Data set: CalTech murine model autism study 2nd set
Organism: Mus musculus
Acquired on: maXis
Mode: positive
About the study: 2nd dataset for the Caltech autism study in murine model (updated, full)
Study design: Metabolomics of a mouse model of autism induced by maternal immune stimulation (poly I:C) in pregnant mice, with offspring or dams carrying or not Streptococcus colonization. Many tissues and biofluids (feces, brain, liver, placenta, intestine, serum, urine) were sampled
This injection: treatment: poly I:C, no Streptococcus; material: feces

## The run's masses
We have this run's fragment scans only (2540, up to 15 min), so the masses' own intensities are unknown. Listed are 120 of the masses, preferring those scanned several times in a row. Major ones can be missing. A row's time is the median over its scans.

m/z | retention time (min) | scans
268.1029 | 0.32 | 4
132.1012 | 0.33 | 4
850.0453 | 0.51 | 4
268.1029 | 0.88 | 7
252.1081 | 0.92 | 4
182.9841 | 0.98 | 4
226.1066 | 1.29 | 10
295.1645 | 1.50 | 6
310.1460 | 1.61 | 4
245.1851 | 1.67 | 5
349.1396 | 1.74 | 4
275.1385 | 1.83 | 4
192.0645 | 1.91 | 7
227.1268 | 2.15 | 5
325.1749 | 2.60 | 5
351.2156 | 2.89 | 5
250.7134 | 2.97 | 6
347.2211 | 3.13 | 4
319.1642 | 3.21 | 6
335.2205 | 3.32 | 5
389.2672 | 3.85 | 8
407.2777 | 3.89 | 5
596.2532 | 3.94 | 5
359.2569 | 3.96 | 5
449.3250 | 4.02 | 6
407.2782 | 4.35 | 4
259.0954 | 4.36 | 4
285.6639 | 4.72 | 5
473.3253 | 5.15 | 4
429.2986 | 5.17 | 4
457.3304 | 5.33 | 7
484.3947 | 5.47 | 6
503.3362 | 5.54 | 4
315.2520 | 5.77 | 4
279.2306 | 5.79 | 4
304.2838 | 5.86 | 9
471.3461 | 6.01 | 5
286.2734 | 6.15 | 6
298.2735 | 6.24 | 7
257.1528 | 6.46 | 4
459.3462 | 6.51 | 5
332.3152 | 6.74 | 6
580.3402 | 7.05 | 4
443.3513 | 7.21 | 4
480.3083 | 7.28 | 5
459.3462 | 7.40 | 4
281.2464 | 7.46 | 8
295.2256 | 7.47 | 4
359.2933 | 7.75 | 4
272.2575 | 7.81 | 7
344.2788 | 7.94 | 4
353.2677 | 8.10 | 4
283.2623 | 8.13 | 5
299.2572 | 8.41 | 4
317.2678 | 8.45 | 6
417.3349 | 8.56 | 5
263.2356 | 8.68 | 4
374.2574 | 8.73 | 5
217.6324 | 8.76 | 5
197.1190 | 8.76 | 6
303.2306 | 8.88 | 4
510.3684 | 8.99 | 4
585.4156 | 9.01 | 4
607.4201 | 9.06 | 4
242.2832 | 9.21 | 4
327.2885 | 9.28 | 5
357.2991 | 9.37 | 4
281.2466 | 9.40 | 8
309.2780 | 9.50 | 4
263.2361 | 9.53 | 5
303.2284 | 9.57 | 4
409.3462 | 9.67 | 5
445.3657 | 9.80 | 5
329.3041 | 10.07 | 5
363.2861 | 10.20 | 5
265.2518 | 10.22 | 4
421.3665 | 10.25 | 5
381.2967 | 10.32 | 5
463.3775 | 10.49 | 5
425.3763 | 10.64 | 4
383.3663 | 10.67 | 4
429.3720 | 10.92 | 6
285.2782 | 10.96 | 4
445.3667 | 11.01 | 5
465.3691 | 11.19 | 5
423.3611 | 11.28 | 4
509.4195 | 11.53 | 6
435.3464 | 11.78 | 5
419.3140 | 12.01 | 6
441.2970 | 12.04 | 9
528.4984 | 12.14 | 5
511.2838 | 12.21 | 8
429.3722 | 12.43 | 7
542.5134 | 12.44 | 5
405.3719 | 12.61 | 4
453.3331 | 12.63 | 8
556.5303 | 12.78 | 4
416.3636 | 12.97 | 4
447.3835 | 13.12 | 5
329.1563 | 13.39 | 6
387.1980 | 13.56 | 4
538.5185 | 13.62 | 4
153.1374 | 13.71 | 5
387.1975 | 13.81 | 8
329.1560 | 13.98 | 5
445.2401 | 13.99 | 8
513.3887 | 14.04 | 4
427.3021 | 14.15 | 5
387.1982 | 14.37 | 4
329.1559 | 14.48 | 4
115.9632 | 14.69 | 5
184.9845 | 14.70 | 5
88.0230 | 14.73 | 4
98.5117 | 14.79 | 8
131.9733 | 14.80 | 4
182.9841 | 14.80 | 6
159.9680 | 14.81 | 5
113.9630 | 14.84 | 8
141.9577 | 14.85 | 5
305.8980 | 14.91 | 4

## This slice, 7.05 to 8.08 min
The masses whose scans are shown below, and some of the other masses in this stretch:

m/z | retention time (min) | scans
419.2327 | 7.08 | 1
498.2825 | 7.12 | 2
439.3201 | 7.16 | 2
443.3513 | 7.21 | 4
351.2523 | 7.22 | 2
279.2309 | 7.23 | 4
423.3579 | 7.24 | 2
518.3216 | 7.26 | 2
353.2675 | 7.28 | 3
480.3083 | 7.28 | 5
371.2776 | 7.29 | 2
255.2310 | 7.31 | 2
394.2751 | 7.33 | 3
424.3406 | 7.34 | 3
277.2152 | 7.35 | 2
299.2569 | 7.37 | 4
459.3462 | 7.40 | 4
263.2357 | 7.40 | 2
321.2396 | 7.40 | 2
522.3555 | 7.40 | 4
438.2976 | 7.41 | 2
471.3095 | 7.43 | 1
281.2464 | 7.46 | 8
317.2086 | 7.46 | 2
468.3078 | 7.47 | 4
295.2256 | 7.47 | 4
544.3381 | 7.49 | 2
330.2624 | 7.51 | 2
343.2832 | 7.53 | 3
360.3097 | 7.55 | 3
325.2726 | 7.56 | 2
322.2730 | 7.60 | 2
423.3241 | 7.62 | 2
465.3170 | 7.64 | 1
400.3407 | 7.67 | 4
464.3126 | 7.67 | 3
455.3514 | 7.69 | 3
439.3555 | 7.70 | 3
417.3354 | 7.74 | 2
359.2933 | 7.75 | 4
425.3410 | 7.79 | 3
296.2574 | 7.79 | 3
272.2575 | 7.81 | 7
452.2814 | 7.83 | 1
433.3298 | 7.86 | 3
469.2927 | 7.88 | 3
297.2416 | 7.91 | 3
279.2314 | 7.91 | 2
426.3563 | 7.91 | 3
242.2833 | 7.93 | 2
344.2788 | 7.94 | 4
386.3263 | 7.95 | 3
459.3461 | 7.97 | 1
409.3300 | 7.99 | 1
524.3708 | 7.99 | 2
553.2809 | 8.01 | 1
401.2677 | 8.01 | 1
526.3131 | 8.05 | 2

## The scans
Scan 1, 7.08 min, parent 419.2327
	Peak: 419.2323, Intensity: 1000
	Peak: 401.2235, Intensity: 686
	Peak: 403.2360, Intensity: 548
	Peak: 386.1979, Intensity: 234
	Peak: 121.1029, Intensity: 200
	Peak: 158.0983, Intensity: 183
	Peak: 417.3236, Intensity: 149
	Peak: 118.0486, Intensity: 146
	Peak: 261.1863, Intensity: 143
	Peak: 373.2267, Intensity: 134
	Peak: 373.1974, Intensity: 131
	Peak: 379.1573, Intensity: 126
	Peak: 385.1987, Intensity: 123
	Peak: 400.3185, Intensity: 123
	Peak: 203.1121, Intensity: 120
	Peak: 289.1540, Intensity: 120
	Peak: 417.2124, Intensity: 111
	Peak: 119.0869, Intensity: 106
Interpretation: Ranked ion formulas (unconfirmed): C24H36O4P+, score 0.28. Losses from the precursor: CH2O2 to 373.2267.

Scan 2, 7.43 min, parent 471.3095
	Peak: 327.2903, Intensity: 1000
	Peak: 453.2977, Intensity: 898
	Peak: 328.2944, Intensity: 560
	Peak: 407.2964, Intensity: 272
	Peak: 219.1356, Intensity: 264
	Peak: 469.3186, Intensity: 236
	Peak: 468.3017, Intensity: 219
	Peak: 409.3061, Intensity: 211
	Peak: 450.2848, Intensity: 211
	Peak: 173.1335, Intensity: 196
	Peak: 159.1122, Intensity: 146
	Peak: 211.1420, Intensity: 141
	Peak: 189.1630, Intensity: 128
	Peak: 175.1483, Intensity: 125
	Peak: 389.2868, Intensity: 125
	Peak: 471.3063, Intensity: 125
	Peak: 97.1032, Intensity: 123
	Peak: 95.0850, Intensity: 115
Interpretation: The ion is C29H43O5+.

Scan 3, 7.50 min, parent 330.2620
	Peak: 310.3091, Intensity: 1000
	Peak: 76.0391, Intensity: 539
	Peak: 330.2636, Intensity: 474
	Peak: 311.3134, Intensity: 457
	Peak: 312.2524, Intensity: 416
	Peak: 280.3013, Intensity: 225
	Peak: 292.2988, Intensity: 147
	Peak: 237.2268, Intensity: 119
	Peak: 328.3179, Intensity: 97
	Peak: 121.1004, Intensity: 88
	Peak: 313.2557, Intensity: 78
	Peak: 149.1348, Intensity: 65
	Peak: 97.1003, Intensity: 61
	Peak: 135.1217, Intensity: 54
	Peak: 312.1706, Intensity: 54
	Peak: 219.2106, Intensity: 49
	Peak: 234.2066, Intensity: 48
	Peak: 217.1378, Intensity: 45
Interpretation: The ion is C18H36NO4+. This scan alone may not settle the call. Some main peaks are unassigned, so the spectrum may be mixed.

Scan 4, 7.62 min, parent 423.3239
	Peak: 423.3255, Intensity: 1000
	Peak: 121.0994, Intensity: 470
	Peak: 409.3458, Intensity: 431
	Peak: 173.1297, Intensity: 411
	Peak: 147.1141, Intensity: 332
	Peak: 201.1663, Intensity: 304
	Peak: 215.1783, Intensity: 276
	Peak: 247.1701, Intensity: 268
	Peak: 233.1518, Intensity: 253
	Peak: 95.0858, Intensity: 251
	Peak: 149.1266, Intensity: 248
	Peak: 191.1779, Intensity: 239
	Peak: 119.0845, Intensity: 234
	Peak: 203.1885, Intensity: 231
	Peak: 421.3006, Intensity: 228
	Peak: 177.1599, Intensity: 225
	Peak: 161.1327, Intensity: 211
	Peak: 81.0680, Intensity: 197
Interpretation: Best ion formula, uncertain: C29H43O2+. Some main peaks are unassigned, so the spectrum may be mixed.

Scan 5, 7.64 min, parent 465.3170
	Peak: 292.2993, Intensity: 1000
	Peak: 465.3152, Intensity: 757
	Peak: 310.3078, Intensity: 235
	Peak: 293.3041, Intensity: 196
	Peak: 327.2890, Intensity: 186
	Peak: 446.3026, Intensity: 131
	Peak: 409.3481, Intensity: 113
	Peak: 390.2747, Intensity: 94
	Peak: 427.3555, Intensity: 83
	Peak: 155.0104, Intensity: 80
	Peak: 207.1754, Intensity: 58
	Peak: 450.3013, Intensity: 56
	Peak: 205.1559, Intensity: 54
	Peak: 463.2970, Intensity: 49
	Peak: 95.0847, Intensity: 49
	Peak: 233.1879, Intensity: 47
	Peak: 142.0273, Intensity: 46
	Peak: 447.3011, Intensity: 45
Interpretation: Probably LPE O-18:2, C23H46NO6P, as [M+H]+. The selected precursor is its M+1 isotope peak.

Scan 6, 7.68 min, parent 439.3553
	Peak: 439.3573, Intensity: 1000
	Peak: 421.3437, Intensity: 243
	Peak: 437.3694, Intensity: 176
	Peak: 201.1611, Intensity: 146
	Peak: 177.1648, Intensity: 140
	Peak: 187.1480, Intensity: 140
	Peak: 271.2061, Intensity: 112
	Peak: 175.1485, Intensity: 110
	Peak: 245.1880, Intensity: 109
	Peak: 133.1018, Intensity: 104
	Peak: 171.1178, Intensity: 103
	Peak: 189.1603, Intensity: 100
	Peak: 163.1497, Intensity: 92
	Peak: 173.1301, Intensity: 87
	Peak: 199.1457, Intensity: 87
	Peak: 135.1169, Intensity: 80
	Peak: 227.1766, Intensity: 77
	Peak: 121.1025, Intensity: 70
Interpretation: The ion is C30H47O2+.

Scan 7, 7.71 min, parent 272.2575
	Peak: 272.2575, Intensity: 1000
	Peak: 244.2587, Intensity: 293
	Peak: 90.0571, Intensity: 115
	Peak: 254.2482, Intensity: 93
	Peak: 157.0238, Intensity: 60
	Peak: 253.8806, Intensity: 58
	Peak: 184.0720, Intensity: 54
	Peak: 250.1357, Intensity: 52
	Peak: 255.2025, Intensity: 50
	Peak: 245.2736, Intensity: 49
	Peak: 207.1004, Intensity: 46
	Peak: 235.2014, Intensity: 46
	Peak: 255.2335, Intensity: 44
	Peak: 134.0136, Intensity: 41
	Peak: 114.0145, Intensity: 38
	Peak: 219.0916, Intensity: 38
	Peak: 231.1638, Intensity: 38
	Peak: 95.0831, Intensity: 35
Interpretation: Best ion formula, uncertain: C16H34NO2+.

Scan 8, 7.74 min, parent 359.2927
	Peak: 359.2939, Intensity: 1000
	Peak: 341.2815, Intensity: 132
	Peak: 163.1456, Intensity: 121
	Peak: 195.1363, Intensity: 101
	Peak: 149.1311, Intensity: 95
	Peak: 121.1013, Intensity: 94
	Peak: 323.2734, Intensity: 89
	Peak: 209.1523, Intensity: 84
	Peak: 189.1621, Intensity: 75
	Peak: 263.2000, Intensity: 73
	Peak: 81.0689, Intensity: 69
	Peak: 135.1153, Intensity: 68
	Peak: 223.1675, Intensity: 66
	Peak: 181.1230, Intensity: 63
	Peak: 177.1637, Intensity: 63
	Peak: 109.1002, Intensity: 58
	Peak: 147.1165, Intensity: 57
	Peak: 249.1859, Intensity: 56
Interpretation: [M+H-H2O]+ of C24H40O3; best candidate, uncertain: Lithocholic acid, CC(CCC(=O)O)C1CCC2C3CCC4CC(O)CCC4(C)C3CCC12C. Likely class: Steroids and steroid derivatives.
Chance of each structure for C24H40O3 [M+H-H2O]+: Lithocholic acid, CC(CCC(=O)O)C1CCC2C3CCC4CC(O)CCC4(C)C3CCC12C, p=52% | CC(CCC(=O)O)C1CCC2C3CCC4(O)CCCCC4(C)C3CCC12C, p=4% | CC(CCC(=O)O)C1CCC2C3CCC4CCCC(O)C4(C)C3CCC12C, p=4% | something else, p=40%
Assigned peaks: 81.0689 C6H9+ | 109.1002 C8H13+ | 121.1013 C9H13+ | 135.1153 C10H15+ | 147.1165 C11H15+ | 149.1311 C11H17+ | 177.1637 C13H21+ | 189.1621 C14H21+ | 195.1363 C12H19O2+ | 209.1523 C13H21O2+ | 223.1675 C14H23O2+ | 263.2000 C17H27O2+ | 341.2815 C24H37O+ | 359.2939 C24H39O2+ precursor

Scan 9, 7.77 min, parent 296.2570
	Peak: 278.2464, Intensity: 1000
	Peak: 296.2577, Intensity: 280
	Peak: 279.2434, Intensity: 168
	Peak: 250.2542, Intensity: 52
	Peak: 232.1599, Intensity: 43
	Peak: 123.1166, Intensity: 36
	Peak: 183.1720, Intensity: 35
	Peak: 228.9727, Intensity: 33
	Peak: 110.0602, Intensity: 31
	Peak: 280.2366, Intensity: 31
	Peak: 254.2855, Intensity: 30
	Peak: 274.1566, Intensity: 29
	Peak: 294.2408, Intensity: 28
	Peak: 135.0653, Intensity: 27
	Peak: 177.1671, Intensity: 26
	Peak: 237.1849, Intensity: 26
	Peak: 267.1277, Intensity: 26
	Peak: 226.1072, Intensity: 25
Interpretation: The ion is C18H34NO2+. This scan alone may not settle the call.
Assigned peaks: 278.2464 C18H32NO+ | 296.2577 C18H34NO2+ precursor

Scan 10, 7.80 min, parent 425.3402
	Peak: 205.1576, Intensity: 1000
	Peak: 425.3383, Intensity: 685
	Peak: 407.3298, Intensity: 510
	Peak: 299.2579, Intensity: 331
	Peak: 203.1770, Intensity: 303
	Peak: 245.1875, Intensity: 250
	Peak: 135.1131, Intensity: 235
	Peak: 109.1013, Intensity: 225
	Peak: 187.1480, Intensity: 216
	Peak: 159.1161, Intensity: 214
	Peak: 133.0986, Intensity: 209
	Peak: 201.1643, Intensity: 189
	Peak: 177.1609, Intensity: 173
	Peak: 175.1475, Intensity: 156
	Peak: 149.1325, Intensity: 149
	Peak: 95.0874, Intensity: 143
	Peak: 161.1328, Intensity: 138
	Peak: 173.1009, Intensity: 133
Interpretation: Ion C29H45O2+, likely [M+H]+ of C29H44O2; structure open.

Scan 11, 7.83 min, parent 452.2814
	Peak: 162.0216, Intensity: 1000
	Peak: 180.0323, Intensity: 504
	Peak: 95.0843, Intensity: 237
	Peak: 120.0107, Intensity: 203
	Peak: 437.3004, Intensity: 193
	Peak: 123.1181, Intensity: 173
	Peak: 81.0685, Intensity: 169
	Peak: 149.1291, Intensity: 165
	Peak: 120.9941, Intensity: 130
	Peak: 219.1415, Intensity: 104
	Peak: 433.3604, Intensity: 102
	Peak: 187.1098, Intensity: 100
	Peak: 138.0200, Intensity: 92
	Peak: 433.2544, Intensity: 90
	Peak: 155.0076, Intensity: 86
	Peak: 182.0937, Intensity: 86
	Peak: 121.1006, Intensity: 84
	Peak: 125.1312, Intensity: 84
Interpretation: Best ion formula, uncertain: C25H42NO4S+.
Chance of each structure for C25H41NO4S [M+H]+: CC(=O)NC(CS(=O)CC=C(C)CCC=C(C)CCC=C(C)CCC=C(C)C)C(=O)O, p=14% | something else, p=86%
Assigned peaks: 81.0685 C6H9+ | 95.0843 C7H11+ | 120.0107 C3H6NO2S+ | 120.9941 C3H5O3S+ | 121.1006 C9H13+ | 125.1312 C9H17+ | 162.0216 C5H8NO3S+ | 180.0323 C5H10NO4S+

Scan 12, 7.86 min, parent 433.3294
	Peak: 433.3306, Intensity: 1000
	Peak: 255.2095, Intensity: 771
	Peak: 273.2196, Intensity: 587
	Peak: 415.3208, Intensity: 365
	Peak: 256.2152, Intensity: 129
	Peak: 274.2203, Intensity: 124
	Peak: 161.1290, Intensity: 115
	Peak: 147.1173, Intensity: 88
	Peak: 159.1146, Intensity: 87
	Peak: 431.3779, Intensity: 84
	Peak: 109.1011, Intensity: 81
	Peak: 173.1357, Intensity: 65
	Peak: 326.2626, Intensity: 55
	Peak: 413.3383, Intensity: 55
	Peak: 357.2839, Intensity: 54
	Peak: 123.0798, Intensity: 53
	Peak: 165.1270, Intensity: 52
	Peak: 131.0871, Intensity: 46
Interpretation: Best ion formula, uncertain: C27H45O4+. This scan alone may not settle the call.
Chance of each structure for C27H44O4 [M+H]+: CC1COC(C2(O)OC3CC4C5CCC6CC(O)CCC6(C)C5CCC4(C)C3C2C)C1, p=11% | CC1COC2(OC3CC4C5CCC6CC(O)CCC6(C)C5CCC4(C)C3C2C)C1CO, p=9% | CC1C2C(CC3C4CCC5CC(O)CCC5(C)C4C(O)CC32C)OC12CCC(C)(C)O2, p=6% | CC1COC2(OC3CC4C5CCC6CC(O)CCC6(C)C5CCC4(C)C3C2C)C(O)C1, p=4% | something else, p=70%
Assigned peaks: 109.1011 C8H13+ | 123.0798 C8H11O+ | 165.1270 C11H17O+ | 255.2095 C19H27+ | 273.2196 C19H29O+ | 433.3306 C27H45O4+ precursor

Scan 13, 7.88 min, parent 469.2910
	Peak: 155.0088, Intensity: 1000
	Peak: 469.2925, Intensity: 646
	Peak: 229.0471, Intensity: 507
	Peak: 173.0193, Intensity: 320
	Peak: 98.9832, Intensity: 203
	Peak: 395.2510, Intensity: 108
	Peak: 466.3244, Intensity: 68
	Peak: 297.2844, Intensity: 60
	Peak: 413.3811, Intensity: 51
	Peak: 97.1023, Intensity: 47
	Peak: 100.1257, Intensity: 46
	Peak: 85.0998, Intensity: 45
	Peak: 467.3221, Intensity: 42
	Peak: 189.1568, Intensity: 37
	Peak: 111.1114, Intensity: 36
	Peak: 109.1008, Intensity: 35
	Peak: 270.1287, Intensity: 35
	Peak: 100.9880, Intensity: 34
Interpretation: Probably LPG O-16:1, C22H45O8P, as [M+H]+.
Assigned peaks: 85.0998 C6H13+ | 98.9832 H4O4P+ | 155.0088 C3H8O5P+ | 173.0193 C3H10O6P+ | 469.2925 C22H46O8P+ precursor

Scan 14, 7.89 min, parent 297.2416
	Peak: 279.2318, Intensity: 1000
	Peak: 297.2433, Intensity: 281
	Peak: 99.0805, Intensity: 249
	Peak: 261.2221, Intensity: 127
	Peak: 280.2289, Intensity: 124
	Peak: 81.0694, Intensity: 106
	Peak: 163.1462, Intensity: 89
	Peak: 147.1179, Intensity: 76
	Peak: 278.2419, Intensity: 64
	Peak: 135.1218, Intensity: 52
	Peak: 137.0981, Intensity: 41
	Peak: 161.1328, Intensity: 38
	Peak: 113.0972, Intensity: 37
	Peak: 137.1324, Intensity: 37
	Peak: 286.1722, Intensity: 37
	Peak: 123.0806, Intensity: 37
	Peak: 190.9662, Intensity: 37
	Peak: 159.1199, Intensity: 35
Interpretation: The ion is C18H33O3+. This scan alone may not settle the call.

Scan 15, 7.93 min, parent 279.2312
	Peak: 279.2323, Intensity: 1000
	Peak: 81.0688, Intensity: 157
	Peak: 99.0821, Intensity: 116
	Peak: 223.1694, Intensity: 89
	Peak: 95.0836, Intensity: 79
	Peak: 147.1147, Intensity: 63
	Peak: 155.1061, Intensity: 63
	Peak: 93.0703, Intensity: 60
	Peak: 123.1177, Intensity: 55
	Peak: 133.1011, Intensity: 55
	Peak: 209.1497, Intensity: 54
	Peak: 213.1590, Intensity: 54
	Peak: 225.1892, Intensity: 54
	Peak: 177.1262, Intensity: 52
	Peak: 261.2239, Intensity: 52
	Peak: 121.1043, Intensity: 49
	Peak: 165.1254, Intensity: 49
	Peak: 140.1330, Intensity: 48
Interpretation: Fragments with one fitting formula: 155.1061 C9H15O2+, 133.1011 C10H13+, 81.0688 C6H9+.

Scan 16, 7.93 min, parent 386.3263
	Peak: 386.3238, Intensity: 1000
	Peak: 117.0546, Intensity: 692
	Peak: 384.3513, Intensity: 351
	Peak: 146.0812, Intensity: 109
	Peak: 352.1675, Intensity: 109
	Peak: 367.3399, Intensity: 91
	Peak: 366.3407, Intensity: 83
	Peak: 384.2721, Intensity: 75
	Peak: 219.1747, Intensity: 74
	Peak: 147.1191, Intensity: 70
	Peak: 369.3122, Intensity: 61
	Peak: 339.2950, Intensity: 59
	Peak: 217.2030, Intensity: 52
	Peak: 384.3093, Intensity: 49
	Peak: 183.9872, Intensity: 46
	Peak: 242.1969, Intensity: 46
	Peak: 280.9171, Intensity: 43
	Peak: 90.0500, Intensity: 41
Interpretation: Best ion formula, uncertain: C22H44NO4+.

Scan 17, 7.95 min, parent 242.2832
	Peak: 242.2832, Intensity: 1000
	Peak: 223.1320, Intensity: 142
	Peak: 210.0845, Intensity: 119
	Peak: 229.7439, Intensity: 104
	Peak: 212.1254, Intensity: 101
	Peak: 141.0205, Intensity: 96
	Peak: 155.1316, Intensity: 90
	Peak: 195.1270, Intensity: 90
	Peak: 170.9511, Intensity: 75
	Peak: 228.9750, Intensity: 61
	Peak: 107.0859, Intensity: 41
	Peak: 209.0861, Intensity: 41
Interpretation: Best ion formula, uncertain: C16H36N+.

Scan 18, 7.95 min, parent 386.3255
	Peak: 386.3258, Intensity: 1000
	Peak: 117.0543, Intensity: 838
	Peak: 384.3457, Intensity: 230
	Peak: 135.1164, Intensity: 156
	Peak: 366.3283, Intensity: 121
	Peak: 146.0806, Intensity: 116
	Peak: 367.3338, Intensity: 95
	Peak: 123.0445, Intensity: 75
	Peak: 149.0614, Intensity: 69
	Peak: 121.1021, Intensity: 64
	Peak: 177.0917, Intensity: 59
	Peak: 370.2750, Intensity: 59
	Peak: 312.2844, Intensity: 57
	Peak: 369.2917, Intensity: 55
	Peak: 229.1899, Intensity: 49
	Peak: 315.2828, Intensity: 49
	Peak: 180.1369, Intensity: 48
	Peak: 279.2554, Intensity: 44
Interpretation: Best ion formula, uncertain: C22H44NO4+.
Assigned peaks: 117.0543 C5H9O3+ | 135.1164 C10H15+ | 146.0806 C6H12NO3+ | 180.1369 C11H18NO+ | 386.3258 C22H44NO4+ precursor

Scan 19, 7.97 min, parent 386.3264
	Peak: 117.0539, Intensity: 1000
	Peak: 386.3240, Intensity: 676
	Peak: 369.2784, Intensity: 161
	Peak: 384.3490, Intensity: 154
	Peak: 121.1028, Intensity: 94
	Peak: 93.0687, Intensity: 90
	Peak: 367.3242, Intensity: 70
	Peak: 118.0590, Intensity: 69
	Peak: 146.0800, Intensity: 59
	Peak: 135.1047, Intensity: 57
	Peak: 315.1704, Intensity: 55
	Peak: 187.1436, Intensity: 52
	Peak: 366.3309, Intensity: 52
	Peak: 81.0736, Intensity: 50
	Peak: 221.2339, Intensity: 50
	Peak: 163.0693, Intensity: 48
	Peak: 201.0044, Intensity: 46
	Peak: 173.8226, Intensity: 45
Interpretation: Best ion formula, uncertain: C22H44NO4+.
Assigned peaks: 93.0687 C7H9+ | 117.0539 C5H9O3+ | 146.0800 C6H12NO3+ | 386.3240 C22H44NO4+ precursor

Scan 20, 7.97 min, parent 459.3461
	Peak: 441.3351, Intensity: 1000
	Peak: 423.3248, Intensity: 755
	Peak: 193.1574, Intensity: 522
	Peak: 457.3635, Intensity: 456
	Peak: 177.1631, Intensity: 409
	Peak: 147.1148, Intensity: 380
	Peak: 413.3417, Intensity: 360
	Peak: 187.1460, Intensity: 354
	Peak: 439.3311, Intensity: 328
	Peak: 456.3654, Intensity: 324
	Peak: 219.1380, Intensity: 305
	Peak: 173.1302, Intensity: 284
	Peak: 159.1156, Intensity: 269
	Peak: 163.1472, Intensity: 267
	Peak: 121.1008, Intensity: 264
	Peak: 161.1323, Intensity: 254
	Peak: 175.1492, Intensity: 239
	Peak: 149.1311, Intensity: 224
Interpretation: The ion is C29H47O4+.

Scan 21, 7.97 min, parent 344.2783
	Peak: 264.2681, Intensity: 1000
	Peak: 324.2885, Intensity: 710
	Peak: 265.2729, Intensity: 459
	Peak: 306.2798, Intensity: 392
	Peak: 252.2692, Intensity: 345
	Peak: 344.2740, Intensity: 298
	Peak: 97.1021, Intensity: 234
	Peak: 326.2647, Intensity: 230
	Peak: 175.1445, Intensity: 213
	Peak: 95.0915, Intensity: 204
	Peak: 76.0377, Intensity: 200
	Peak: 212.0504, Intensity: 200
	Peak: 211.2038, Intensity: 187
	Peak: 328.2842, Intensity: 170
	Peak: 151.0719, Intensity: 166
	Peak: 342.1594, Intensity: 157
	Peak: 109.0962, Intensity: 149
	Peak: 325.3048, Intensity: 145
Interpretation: The ion is C19H38NO4+. Some main peaks are unassigned, so the spectrum may be mixed.

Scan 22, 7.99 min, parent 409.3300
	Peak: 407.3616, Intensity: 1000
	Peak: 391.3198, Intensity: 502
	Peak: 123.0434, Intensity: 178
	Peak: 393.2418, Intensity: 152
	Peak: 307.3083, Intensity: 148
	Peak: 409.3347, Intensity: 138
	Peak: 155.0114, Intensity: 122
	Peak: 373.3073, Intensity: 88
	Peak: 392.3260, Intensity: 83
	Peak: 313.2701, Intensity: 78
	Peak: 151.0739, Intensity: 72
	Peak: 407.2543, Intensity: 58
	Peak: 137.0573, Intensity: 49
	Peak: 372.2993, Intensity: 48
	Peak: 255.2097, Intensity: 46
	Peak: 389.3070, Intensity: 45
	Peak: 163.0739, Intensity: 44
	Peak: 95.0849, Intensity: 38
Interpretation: Best ion formula, uncertain: C25H45O4+. Some main peaks are unassigned, so the spectrum may be mixed.

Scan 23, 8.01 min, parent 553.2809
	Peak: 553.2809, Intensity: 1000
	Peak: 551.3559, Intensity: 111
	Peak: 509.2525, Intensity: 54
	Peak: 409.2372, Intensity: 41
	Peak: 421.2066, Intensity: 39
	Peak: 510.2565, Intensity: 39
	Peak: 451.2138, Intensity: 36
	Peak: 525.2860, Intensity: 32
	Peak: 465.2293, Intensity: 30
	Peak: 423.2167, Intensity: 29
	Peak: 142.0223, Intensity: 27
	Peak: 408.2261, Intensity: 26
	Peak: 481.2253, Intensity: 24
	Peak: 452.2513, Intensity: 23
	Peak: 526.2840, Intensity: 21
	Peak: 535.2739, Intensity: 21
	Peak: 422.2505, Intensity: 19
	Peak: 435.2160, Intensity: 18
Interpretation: Losses from the precursor: CO to 525.2860.

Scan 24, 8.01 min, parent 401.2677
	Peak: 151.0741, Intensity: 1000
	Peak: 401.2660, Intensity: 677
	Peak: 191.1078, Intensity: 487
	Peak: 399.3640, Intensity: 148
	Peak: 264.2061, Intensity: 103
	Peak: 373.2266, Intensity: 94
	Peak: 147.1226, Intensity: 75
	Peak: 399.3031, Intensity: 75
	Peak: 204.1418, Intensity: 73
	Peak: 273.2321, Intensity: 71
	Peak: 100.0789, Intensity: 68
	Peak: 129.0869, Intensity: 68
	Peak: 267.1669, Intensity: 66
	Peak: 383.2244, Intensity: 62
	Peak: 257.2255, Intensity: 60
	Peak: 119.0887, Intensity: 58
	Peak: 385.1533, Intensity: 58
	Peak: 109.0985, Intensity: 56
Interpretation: Ion C25H37O4+, likely [M+H]+ of C25H36O4; structure open.
Chance of each structure for C25H36O4 [M+H]+: 11'-carboxy-gamma-tocotrienol, CC(=CCCC1(C)CCc2cc(O)c(C)c(C)c2O1)CCC=C(C)CCC(=O)O, p=21% | CCOC(=O)C(=CCCC(C)=CCc1cc(OC)ccc1OC)CCC=C(C)C, p=8% | something else, p=71%
Assigned peaks: 151.0741 C9H11O2+ | 257.2255 C19H29+ | 264.2061 C17H28O2+• | 401.2660 C25H37O4+ precursor

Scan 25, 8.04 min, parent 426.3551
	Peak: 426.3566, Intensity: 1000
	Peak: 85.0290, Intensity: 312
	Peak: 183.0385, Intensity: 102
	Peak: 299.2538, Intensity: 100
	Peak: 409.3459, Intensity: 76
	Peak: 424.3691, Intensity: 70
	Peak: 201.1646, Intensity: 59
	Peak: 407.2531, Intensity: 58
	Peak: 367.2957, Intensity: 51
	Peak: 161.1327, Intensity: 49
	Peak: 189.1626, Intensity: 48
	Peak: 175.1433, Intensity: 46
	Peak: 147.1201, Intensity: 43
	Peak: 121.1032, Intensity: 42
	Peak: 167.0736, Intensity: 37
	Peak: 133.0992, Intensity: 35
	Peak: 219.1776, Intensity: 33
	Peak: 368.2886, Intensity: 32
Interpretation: Best ion formula, uncertain: C25H48NO4+. This scan alone may not settle the call.

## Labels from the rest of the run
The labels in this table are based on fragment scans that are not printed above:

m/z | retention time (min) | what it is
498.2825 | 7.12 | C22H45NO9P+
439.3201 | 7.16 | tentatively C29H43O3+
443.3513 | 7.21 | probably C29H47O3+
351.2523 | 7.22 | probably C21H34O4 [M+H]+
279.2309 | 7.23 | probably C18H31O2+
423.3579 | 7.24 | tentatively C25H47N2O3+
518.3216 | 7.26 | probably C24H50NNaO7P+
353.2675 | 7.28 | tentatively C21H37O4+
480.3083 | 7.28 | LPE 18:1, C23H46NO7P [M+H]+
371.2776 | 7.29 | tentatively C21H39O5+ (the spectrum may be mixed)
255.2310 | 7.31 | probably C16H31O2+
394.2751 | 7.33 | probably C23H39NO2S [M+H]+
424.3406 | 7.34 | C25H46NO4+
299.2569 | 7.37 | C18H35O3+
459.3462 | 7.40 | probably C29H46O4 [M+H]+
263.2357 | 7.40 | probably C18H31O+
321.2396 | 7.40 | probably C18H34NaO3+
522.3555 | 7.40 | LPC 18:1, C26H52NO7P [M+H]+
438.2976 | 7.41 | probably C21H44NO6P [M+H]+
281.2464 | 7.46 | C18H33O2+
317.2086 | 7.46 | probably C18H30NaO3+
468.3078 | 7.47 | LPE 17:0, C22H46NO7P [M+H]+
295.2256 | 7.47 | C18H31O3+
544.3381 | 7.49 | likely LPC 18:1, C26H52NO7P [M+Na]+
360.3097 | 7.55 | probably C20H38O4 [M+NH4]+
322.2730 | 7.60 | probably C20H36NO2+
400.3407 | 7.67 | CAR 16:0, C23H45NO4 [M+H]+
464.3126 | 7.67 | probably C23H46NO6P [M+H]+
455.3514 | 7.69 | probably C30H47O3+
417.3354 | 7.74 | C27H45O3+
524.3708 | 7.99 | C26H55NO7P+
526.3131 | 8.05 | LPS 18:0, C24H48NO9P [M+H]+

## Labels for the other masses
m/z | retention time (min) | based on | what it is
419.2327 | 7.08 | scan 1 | unknown
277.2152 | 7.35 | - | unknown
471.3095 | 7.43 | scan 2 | probably C29H43O5+
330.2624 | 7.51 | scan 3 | probably C18H36NO4+ (the spectrum may be mixed)
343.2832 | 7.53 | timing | probably [M+H]+ of the molecule that gives 360.3097 (C20H38O4)
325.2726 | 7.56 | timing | probably [M+H-H2O]+ of the molecule that gives 360.3097 (C20H38O4)
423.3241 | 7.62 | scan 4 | tentatively C29H43O2+ (the spectrum may be mixed)
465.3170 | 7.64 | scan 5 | perhaps an isotope peak of C23H47NO6P+
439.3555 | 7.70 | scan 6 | probably C30H47O2+
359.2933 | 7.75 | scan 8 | tentatively Lithocholic acid, C24H40O3 [M+H-H2O]+
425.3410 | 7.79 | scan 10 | probably C29H44O2 [M+H]+
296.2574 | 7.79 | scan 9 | probably C18H34NO2+
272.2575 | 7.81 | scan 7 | tentatively C16H34NO2+
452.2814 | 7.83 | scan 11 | tentatively C25H42NO4S+
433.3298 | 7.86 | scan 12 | tentatively C27H45O4+
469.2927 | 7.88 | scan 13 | likely LPG O-16:1, C22H45O8P [M+H]+
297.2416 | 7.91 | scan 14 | probably C18H33O3+
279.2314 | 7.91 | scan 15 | unknown
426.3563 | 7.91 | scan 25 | tentatively C25H48NO4+
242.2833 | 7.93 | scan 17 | tentatively C16H36N+
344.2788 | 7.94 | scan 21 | probably C19H38NO4+ (the spectrum may be mixed)
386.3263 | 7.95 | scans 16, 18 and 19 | tentatively C22H44NO4+
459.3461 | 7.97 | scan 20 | probably C29H47O4+
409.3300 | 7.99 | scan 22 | tentatively C25H45O4+ (the spectrum may be mixed)
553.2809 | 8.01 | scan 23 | unknown
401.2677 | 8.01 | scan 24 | probably C25H36O4 [M+H]+

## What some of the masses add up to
- At 7.55 min, 3 masses probably come from one molecule, C20H38O4: 360.3097 [M+NH4]+, 343.2832 [M+H]+ and 325.2726 [M+H-H2O]+.